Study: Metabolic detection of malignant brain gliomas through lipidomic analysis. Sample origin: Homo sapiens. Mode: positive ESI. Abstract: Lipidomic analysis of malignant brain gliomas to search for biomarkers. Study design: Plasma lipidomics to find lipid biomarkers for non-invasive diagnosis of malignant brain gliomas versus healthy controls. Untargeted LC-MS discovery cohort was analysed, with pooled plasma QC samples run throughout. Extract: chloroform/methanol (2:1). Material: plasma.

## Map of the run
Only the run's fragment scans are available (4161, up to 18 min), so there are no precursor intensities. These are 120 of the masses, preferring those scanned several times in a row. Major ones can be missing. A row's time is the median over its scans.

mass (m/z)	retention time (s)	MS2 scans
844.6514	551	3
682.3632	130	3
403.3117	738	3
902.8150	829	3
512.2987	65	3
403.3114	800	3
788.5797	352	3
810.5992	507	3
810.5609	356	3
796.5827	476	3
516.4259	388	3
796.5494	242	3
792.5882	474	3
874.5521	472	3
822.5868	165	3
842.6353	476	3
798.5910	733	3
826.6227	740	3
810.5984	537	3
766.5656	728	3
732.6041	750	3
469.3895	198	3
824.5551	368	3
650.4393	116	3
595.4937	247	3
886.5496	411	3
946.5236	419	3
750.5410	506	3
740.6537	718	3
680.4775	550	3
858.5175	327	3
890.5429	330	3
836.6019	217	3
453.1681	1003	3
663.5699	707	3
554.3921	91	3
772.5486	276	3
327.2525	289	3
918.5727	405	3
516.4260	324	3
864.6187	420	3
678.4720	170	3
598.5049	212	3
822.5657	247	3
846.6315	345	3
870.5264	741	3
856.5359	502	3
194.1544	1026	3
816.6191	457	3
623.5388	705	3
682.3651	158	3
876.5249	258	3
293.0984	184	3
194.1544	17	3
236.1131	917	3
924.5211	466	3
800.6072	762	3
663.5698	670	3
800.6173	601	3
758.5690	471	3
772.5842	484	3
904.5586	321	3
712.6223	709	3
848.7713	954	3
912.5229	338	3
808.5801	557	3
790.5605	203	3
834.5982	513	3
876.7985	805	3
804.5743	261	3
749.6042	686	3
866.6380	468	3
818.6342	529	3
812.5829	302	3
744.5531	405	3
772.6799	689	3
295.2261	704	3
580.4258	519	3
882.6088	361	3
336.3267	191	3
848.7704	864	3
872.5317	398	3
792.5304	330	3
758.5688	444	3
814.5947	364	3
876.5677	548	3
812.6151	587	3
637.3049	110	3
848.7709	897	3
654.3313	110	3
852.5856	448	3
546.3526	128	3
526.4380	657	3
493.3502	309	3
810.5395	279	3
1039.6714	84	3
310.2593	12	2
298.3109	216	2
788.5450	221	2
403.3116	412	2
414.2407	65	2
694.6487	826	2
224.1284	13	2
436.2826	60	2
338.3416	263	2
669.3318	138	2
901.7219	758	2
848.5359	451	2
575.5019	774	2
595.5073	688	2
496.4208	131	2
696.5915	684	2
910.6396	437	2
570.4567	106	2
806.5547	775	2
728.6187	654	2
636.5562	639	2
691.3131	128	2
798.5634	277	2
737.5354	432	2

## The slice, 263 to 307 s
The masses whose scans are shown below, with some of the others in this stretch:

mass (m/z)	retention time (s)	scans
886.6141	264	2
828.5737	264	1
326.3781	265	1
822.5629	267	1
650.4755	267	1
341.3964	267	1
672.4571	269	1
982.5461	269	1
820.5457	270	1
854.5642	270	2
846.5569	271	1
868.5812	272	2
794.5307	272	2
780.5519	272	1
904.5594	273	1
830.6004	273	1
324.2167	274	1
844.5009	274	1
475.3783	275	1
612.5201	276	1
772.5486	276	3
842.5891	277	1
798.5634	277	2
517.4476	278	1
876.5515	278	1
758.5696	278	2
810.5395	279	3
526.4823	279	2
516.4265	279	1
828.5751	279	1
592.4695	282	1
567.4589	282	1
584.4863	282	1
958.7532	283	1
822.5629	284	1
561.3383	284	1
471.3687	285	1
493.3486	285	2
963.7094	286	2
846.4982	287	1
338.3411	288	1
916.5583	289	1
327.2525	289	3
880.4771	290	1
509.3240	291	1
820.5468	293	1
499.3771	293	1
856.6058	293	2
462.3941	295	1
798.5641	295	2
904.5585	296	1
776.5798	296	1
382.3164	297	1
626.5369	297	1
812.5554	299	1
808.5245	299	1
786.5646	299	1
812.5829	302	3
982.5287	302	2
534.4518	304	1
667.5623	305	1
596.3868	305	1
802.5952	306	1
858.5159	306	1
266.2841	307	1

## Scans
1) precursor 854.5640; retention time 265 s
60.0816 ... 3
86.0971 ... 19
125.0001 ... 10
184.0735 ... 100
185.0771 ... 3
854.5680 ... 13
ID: Lipid: PC 42:10 (C50H80NO8P, [M+H]+).
Peak assignments: 86.0971 C5H12N+ | 125.0001 C2H6O4P+ | 854.5680 precursor

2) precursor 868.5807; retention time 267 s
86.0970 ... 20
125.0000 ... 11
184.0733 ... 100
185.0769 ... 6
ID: The ion is best explained as C51H83NO8P+.
Peak assignments: 86.0970 C5H12N+ | 125.0000 C2H6O4P+

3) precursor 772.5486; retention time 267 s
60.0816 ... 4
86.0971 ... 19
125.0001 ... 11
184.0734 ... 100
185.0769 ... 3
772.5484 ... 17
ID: Probably PC 34:3;O, C42H78NO9P, as [M+H]+. (p = 0.87).
Peak assignments: 60.0816 C3H10N+ | 86.0971 C5H12N+ | 125.0001 C2H6O4P+ | 772.5484 precursor

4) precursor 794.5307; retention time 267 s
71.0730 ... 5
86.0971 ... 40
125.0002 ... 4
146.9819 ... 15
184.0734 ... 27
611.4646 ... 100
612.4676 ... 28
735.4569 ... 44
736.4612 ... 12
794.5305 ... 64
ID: Comes out with scan 3, and together they fit one molecule, C42H78NO9P, as [M+H]+ there and [M+Na]+ here. [M+Na]+ of PC 34:3;O, C42H78NO9P. (p = 0.92).
Peak assignments: 86.0971 C5H12N+ | 146.9819 C2H5NaO4P+ | 735.4569 C39H69NaO9P+ (loss of C3H9N) | 794.5305 precursor

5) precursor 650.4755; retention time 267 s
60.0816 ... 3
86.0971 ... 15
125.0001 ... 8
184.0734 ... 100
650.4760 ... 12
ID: PC 26:0, C34H68NO8P, [M+H]+; phosphatidylcholine by its class-specific fragments. Sum composition; the individual chains are not resolved.
Peak assignments: 86.0971 C5H12N+ | 125.0001 C2H6O4P+ | 650.4760 precursor

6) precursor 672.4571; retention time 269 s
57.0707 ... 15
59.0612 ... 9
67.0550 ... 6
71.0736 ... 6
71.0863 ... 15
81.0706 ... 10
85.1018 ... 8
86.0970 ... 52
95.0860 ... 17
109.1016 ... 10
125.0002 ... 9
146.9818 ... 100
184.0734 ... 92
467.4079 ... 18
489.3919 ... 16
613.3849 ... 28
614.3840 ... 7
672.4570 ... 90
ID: Elutes with scan 5, and together they fit one molecule, C34H68NO8P, as [M+H]+ there and [M+Na]+ here. The ion is then C34H68NNaO8P+.
Peak assignments: 57.0707 C4H9+ | 67.0550 C5H7+ | 71.0863 C5H11+ | 81.0706 C6H9+ | 85.1018 C6H13+ | 86.0970 C5H12N+ | 95.0860 C7H11+ | 109.1016 C8H13+ | 146.9818 C2H5NaO4P+ | 489.3919 C29H54NaO4+ | 613.3849 C31H59NaO8P+ (loss of C3H9N) | 614.3840 C30H58NNaO8P+ (loss of C4H10) | 672.4570 precursor

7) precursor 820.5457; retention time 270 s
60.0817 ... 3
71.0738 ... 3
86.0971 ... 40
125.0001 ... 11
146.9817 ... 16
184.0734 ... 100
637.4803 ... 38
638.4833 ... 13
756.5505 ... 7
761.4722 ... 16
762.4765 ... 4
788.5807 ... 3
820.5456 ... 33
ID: The ion is C44H80NNaO9P+. Another ion of the same compound would help confirm this. (p = 0.95).
Peak assignments: 86.0971 C5H12N+ | 146.9817 C2H5NaO4P+ | 761.4722 C41H71NaO9P+ (loss of C3H9N) | 820.5456 precursor

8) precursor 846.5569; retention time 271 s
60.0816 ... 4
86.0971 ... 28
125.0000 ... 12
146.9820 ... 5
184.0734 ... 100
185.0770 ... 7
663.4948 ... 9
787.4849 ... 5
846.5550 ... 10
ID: A weak lead: PC 40:7;O2, C48H82NO10P, [M+H-H2O]+. (p = 0.66).
Peak assignments: 86.0971 C5H12N+ | 125.0000 C2H6O4P+

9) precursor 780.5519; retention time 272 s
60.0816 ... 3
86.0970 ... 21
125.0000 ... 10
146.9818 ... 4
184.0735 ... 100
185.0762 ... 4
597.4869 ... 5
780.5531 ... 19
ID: Ion C44H79NO8P+, likely [M+H]+ of C44H78NO8P; structure open. (p = 0.98).
Peak assignments: 86.0970 C5H12N+ | 125.0000 C2H6O4P+ | 780.5531 precursor

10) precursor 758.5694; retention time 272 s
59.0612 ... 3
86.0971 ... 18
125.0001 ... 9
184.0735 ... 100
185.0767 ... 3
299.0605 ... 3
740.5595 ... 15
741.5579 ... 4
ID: Fragments are those of a phosphatidylcholine. Mass fits PC 34:2, C42H80NO8P, as [M+H]+.
Peak assignments: 86.0971 C5H12N+ | 125.0001 C2H6O4P+ | 740.5595 C42H79NO7P+ (loss of H2O)

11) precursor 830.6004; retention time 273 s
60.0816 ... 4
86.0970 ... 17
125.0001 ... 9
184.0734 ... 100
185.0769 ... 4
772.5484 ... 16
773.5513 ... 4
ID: Ion formula probably C49H85NO7P+. (p = 0.49).
Peak assignments: 86.0970 C5H12N+ | 125.0001 C2H6O4P+ | 772.5484 C46H77O7P+•

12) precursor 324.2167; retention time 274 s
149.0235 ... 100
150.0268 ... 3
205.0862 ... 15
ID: Tentatively 2-O-(3-methylbutyl) 1-O-pentyl benzene-1,2-dicarboxylate, CCCCCOC(=O)c1ccccc1C(=O)OCCC(C)C or a related isomer (C18H26O4, [M+NH4]+). (p = 0.51). Class: Benzene and substituted derivatives.
Peak assignments: 149.0235 C8H5O3+

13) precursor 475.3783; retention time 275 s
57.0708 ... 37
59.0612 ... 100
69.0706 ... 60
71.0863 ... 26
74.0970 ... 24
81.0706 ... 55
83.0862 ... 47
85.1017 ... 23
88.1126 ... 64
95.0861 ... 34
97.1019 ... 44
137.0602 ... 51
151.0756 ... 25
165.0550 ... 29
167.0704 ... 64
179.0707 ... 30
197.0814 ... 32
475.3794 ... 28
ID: The ion is C30H51O4+. Another ion of the same compound would help confirm this. (p = 0.91).
Peak assignments: 57.0708 C4H9+ | 69.0706 C5H9+ | 71.0863 C5H11+ | 81.0706 C6H9+ | 83.0862 C6H11+ | 85.1017 C6H13+ | 95.0861 C7H11+ | 97.1019 C7H13+ | 137.0602 C8H9O2+ | 151.0756 C9H11O2+ | 165.0550 C9H9O3+ | 167.0704 C9H11O3+ | 179.0707 C10H11O3+ | 197.0814 C10H13O4+ | 475.3794 precursor

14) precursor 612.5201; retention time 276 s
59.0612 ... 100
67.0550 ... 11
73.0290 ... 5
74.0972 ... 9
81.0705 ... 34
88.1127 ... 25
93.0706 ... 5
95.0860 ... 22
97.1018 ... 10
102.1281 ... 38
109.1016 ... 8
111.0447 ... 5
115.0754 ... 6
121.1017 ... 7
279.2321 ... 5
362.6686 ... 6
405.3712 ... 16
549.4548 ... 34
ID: Ion formula probably C36H70NO6+. A better scan would help confirm this. (p = 0.67).
Peak assignments: 67.0550 C5H7+ | 73.0290 C3H5O2+ | 81.0705 C6H9+ | 93.0706 C7H9+ | 95.0860 C7H11+ | 97.1018 C7H13+ | 109.1016 C8H13+ | 111.0447 C6H7O2+ | 115.0754 C6H11O2+ | 121.1017 C9H13+ | 279.2321 C18H31O2+ | 549.4548 C34H61O5+

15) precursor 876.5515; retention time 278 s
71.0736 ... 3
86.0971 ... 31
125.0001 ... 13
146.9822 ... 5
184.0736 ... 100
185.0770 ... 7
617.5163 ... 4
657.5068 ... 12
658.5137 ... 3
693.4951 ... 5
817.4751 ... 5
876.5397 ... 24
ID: The ion is C50H80NNaO8P+. Another ion of the same compound would help confirm this. (p = 0.93).
Peak assignments: 86.0971 C5H12N+ | 146.9822 C2H5NaO4P+ | 817.4751 C47H71NaO8P+ (loss of C3H9N)

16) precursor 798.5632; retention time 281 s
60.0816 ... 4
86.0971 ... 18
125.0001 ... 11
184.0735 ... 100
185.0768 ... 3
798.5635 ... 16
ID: [M+H]+ of PC 36:4;O, C44H80NO9P. (p = 0.97).
Peak assignments: 86.0971 C5H12N+ | 125.0001 C2H6O4P+ | 798.5635 precursor

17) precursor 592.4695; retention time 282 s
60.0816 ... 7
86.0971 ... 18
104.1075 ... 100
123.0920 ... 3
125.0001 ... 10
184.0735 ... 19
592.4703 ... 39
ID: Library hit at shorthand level: LPC O-24:1 | C32H66NO6P | [M+H]+.
Peak assignments: 86.0971 C5H12N+ | 104.1075 C5H14NO+ | 125.0001 C2H6O4P+ | 592.4703 precursor

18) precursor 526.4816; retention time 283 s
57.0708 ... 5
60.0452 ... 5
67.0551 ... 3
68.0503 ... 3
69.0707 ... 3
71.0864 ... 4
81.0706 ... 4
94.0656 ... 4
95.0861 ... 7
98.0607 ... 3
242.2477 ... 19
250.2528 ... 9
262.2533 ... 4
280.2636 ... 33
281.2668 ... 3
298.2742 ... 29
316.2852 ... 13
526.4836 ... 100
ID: The ion is C32H64NO4+. (p = 0.95).
Peak assignments: 57.0708 C4H9+ | 60.0452 C2H6NO+ | 67.0551 C5H7+ | 68.0503 C4H6N+ | 69.0707 C5H9+ | 71.0864 C5H11+ | 81.0706 C6H9+ | 94.0656 C6H8N+ | 95.0861 C7H11+ | 98.0607 C5H8NO+ | 242.2477 C15H32NO+ | 250.2528 C17H32N+ | 262.2533 C18H32N+ | 280.2636 C18H34NO+ | 298.2742 C18H36NO2+ | 316.2852 C18H38NO3+ | 526.4836 precursor

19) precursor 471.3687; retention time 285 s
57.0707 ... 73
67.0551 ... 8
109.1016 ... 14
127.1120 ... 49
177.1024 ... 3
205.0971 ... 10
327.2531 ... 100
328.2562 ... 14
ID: Ion formula probably C27H51O6+.
Peak assignments: 57.0707 C4H9+ | 67.0551 C5H7+ | 109.1016 C8H13+ | 127.1120 C8H15O+ | 327.2531 C19H35O4+

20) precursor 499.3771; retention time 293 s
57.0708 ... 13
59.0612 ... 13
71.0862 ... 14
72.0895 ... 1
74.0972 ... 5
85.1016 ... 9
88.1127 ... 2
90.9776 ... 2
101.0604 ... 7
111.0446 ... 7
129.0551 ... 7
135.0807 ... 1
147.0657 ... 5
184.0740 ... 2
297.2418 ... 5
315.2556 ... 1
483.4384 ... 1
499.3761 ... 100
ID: Low-mass fragments fit 88.1127 C5H14N+, 85.1016 C6H13+, 74.0972 C4H12N+, 71.0862 C5H11+, 59.0612 C2H7N2+, 57.0708 C4H9+. No confident formula. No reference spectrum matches.

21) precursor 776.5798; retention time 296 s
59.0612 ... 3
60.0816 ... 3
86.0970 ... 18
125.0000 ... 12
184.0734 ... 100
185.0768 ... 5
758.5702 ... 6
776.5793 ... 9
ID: Ion C42H83NO9P+, likely [M+H]+ of C42H82NO9P; structure open. (p = 0.85).
Peak assignments: 86.0970 C5H12N+ | 125.0000 C2H6O4P+ | 758.5702 C42H81NO8P+ (loss of H2O) | 776.5793 precursor

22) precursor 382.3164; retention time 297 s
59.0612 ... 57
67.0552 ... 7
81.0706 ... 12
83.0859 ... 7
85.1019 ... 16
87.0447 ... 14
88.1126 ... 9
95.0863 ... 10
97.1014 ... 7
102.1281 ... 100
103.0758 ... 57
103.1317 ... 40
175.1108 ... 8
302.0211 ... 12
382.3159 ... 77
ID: Low-mass fragments fit 102.1281 C6H16N+, 97.1014 C7H13+, 95.0863 C7H11+, 88.1126 C5H14N+, 87.0447 C4H7O2+, 85.1019 C6H13+, 83.0859 C6H11+, 81.0706 C6H9+, 67.0552 C5H7+, 59.0612 C2H7N2+. Candidate ion formulas, none certain: C20H40N5O2+, score 0.22. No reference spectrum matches.

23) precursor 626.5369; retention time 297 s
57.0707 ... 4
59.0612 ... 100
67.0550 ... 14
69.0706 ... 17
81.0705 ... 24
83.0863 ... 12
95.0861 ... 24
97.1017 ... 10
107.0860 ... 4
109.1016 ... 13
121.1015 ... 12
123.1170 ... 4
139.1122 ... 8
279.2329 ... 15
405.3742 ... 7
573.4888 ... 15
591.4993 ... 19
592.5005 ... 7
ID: Low-mass fragments fit 121.1015 C9H13+, 109.1016 C8H13+, 97.1017 C7H13+, 95.0861 C7H11+, 83.0863 C6H11+, 81.0705 C6H9+, 69.0706 C5H9+, 67.0550 C5H7+, 59.0612 C2H7N2+. No confident formula. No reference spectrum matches.

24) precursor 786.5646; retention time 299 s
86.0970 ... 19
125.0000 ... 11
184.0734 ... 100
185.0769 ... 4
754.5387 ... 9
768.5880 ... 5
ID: Ion formula probably C43H81NO9P+.
Peak assignments: 86.0970 C5H12N+ | 125.0000 C2H6O4P+ | 754.5387 C42H77NO8P+ (loss of CH4O)

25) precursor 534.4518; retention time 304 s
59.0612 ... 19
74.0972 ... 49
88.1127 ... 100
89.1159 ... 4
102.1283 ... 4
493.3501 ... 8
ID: Ion formula probably C31H61NNaO4+. Another ion of the same compound would help confirm this. (p = 0.51).
Peak assignments: 74.0972 C4H12N+ | 88.1127 C5H14N+

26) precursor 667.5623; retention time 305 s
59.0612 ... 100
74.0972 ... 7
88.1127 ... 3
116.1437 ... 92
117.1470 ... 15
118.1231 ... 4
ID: Low-mass fragments fit 116.1437 C7H18N+, 74.0972 C4H12N+, 59.0612 C2H7N2+. Candidate ion formulas, none certain: C39H75N2O6+, score 0.26. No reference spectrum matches.

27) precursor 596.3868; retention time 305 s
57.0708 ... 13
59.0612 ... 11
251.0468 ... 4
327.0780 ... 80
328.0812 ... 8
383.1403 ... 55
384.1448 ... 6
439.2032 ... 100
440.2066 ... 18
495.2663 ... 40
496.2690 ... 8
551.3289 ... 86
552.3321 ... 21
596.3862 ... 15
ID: Neutral losses: C2H7N to 551.3289. Low-mass fragments fit 59.0612 C2H7N2+, 57.0708 C4H9+. No confident formula. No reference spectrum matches.

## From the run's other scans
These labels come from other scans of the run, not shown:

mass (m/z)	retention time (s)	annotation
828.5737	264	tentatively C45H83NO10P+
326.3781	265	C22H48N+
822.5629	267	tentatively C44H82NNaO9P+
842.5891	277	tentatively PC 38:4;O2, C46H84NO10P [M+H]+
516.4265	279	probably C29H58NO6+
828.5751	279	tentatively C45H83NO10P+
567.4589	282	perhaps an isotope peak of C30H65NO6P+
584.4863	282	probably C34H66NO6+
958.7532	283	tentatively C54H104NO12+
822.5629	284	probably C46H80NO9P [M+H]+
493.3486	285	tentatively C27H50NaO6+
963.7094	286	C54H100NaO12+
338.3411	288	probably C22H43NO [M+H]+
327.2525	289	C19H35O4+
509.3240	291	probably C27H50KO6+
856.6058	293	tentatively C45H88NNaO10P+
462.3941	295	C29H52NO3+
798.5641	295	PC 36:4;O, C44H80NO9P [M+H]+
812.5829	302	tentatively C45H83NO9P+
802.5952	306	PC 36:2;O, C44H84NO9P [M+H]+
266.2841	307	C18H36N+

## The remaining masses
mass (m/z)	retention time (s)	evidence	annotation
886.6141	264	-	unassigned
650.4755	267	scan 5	PC 26:0, C34H68NO8P [M+H]+
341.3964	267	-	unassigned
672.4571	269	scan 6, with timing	probably [M+Na]+ of the molecule that gives 650.4755 (PC 26:0)
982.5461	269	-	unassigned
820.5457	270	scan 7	probably C44H80NNaO9P+
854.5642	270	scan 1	PC 42:10, C50H80NO8P [M+H]+
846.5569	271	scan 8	tentatively PC 40:7;O2, C48H82NO10P [M+H-H2O]+
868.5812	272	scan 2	C51H83NO8P+
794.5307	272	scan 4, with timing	probably [M+Na]+ of the molecule that gives 772.5486 (likely PC 34:3;O)
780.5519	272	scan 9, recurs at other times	probably C44H78NO8P [M+H]+ (perhaps background, or a peak's tail)
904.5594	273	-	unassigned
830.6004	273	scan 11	tentatively C49H85NO7P+
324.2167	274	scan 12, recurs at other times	tentatively 2-O-(3-methylbutyl) 1-O-pentyl benzene-1,2-dicarboxylate or an isomer, C18H26O4 [M+NH4]+, usually a lab contaminant (perhaps background, or a peak's tail)
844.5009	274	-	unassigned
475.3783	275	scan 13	probably C30H51O4+
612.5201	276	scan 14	tentatively C36H70NO6+
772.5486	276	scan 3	likely PC 34:3;O, C42H78NO9P [M+H]+
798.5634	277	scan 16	PC 36:4;O, C44H80NO9P [M+H]+
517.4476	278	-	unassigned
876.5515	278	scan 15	probably C50H80NNaO8P+
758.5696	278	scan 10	PC 34:2, C42H80NO8P [M+H]+
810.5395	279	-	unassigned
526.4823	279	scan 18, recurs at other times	C32H64NO4+ (perhaps background, or a peak's tail)
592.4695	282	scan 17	putatively LPC O-24:1, C32H66NO6P [M+H]+
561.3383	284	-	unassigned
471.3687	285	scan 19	tentatively C27H51O6+
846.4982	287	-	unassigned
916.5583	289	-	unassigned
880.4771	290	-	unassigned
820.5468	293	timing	probably [M+Na]+ of the molecule that gives 798.5641 (PC 36:4;O)
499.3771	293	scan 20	unassigned
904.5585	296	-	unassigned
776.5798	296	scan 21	probably C42H82NO9P [M+H]+
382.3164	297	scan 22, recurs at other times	unassigned (perhaps background, or a peak's tail)
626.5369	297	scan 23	unassigned
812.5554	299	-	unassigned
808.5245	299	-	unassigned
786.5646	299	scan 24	tentatively C43H81NO9P+
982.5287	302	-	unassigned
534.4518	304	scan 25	tentatively C31H61NNaO4+
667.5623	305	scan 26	unassigned
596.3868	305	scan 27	unassigned
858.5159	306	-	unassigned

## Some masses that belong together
- At 267 s, 2 masses probably come from one molecule, PC 26:0 (C34H68NO8P): 650.4755 [M+H]+ and 672.4571 [M+Na]+.
- At 276 s, 2 masses probably come from one molecule, likely PC 34:3;O (C42H78NO9P): 772.5486 [M+H]+ and 794.5307 [M+Na]+.
- At 295 s, 2 masses probably come from one molecule, PC 36:4;O (C44H80NO9P): 798.5641 [M+H]+ and 820.5468 [M+Na]+.